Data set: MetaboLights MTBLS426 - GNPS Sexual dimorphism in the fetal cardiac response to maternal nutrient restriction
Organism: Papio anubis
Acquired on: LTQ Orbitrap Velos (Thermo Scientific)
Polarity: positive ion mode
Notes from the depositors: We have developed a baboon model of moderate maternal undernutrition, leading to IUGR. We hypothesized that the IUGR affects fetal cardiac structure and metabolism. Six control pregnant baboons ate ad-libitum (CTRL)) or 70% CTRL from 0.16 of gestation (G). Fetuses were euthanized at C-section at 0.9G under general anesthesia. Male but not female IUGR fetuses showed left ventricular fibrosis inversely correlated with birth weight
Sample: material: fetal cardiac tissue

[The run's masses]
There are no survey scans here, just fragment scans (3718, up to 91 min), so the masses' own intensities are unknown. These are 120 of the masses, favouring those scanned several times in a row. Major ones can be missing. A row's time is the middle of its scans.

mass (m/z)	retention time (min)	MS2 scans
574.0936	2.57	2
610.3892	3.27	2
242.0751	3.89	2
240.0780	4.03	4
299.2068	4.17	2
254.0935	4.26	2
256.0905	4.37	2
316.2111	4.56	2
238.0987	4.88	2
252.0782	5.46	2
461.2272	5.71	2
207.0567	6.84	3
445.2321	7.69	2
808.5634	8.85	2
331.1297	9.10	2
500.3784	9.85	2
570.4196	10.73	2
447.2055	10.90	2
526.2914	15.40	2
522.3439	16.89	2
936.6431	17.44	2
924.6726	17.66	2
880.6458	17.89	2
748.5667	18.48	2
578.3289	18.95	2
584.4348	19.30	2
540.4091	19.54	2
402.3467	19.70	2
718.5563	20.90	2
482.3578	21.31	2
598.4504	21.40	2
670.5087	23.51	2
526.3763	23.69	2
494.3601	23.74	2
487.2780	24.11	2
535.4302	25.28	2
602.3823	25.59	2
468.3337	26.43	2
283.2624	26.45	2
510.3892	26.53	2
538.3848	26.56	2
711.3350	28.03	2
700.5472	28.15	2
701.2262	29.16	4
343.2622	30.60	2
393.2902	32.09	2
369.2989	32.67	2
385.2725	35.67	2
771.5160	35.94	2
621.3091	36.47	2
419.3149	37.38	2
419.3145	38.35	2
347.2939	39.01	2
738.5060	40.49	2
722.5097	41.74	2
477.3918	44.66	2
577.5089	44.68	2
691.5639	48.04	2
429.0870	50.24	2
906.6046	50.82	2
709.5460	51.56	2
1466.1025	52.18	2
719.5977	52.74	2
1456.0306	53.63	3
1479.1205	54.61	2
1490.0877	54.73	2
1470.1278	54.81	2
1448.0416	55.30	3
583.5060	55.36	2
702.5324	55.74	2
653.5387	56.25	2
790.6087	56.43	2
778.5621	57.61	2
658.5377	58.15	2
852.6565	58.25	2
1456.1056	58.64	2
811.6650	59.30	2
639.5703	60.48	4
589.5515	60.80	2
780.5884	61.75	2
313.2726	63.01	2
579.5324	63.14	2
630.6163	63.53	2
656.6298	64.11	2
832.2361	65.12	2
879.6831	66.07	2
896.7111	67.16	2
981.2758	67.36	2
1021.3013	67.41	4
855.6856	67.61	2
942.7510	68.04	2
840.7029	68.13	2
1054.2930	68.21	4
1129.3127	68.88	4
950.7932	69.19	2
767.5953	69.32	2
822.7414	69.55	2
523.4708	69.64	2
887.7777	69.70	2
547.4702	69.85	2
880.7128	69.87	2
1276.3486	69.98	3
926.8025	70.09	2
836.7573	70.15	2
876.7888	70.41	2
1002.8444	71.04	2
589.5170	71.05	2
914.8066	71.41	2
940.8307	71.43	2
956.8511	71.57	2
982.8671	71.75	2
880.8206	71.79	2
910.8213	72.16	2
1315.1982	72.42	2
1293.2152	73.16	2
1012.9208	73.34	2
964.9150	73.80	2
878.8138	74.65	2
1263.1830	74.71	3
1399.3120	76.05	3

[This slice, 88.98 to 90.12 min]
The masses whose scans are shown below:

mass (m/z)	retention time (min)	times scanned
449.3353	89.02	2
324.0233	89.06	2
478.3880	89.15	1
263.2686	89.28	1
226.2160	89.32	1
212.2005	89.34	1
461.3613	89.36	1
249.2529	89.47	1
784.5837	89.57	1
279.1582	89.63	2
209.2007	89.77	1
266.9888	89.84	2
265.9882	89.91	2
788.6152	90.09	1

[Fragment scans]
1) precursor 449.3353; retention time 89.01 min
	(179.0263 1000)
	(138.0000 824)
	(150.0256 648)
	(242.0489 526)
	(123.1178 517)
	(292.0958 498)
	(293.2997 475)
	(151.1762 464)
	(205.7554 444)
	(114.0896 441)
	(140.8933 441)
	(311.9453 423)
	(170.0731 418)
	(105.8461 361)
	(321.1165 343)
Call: Tentative composition C26H45N2O4+. This scan alone may not settle the call.

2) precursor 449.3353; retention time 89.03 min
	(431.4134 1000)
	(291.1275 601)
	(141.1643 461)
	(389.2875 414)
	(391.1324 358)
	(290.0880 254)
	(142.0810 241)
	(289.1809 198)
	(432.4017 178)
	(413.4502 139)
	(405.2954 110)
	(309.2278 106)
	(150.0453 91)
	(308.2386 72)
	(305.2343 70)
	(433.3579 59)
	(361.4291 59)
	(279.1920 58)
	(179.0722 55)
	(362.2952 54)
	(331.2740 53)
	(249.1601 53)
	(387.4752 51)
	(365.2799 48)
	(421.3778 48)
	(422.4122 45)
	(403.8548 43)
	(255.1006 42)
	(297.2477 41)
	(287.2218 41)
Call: Tentative composition C26H45N2O4+. This scan alone may not settle the call. Much of the strong signal is not assigned to this ion.

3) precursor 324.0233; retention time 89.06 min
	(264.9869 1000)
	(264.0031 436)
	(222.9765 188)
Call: Mass differences fit C2H4O2 to 264.0031. Formula candidates: C15H9ClF2NO3+ 0.84. Top candidate: [M+H]+ of C15H8ClF2NO3. If C15H9ClF2NO3+: fragments: 264.9869 C13H4ClF2O2+, 264.0031 C13H5ClF2NO+. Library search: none.

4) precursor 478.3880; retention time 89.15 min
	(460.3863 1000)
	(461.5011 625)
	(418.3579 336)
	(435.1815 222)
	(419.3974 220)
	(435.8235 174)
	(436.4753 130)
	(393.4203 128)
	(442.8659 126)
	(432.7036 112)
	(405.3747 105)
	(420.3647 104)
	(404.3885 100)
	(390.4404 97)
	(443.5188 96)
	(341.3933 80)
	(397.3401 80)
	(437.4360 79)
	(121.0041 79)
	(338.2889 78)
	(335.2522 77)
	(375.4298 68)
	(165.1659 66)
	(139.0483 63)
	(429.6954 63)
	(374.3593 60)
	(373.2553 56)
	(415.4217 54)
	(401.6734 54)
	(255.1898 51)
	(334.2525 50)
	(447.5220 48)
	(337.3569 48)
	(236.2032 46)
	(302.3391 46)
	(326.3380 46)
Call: Tentative composition C29H52NO4+. Much of the strong signal is not assigned to this ion.

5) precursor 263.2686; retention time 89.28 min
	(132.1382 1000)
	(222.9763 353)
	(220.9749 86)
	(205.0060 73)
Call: Tentative composition C14H35N2O2+.
Peak formulas, by exact mass: 132.1382 C7H18NO+

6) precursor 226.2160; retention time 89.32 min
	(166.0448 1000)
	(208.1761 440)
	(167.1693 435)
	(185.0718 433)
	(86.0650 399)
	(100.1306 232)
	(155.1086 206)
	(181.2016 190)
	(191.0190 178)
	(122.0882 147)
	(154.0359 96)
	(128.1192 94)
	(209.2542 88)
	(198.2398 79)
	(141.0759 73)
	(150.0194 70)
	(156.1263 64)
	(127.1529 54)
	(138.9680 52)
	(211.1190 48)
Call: Tentative composition C14H28NO+. This ion alone may not settle the call. Much of the strong signal is not assigned to this ion.

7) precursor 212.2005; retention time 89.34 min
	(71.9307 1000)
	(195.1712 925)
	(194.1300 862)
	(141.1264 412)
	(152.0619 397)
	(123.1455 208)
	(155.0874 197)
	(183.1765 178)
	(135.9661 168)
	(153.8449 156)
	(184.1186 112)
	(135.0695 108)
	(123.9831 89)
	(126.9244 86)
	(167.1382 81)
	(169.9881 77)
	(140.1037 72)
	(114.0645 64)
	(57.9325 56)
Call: Tentative composition C13H26NO+. Much of the strong signal is not assigned to this ion.

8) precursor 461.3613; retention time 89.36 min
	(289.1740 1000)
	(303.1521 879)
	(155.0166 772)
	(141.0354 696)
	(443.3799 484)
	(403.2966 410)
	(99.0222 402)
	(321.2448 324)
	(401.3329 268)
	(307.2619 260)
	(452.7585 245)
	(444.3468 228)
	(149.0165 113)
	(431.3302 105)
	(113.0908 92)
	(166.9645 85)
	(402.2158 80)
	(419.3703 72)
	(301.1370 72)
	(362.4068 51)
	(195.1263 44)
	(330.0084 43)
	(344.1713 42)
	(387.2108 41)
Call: Tentative composition C29H49O4+. This scan alone may not settle the call. Much of the strong signal is not assigned to this ion.

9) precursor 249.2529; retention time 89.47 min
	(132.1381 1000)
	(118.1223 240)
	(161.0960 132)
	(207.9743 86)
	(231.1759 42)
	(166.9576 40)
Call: Small ions: 132.1381 C7H18NO+, 118.1223 C6H16NO+. Formula: undetermined. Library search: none.

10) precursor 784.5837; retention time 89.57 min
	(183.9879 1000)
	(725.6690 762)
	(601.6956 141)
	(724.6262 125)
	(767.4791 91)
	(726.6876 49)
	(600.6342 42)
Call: Tentative composition C44H83NO8P+. This scan alone may not settle the call.

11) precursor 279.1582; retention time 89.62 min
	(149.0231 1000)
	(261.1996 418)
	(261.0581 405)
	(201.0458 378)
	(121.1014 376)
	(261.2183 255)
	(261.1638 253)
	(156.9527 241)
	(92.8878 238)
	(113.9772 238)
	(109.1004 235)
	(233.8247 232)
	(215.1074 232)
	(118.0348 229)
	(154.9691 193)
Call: Ion C16H23O4+, likely [M+H]+ of C16H22O4; structure open.

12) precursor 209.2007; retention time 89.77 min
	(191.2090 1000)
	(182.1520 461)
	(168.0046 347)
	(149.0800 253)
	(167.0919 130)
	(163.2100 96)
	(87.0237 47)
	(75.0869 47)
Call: Ion formula C13H25N2+; adduct and structure open. This scan alone may not settle the call. Much of the strong signal is not assigned to this ion.

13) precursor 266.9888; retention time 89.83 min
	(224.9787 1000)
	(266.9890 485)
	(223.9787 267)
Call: Likely inorganic or metal-containing ion.

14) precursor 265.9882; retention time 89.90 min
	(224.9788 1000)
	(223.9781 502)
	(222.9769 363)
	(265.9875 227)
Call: Likely inorganic or metal-containing ion.

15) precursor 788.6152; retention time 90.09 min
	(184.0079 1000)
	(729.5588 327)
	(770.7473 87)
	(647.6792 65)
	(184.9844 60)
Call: Tentative composition C44H87NO8P+.

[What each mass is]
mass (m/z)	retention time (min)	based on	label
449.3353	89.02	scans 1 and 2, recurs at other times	tentatively C26H45N2O4+ (perhaps background, or a peak's tail)
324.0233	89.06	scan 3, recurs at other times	unknown (perhaps background, or a peak's tail)
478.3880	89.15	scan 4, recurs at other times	tentatively C29H52NO4+ (the spectrum may be mixed) (perhaps background, or a peak's tail)
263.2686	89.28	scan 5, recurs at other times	tentatively C14H35N2O2+ (perhaps background, or a peak's tail)
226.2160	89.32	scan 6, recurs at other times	tentatively C14H28NO+ (the spectrum may be mixed) (perhaps background, or a peak's tail)
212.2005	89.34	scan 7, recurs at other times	tentatively C13H26NO+ (the spectrum may be mixed) (perhaps background, or a peak's tail)
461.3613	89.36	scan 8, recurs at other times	tentatively C29H49O4+ (the spectrum may be mixed) (perhaps background, or a peak's tail)
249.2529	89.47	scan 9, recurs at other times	unknown (perhaps background, or a peak's tail)
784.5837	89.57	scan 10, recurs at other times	tentatively C44H83NO8P+ (perhaps background, or a peak's tail)
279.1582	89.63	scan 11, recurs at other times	probably C16H22O4 [M+H]+ (perhaps background, or a peak's tail)
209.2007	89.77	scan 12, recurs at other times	probably C13H25N2+ (the spectrum may be mixed) (perhaps background, or a peak's tail)
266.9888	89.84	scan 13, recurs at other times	probably an inorganic or metal-containing ion (perhaps background, or a peak's tail)
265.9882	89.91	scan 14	probably an inorganic or metal-containing ion
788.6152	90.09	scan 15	tentatively C44H87NO8P+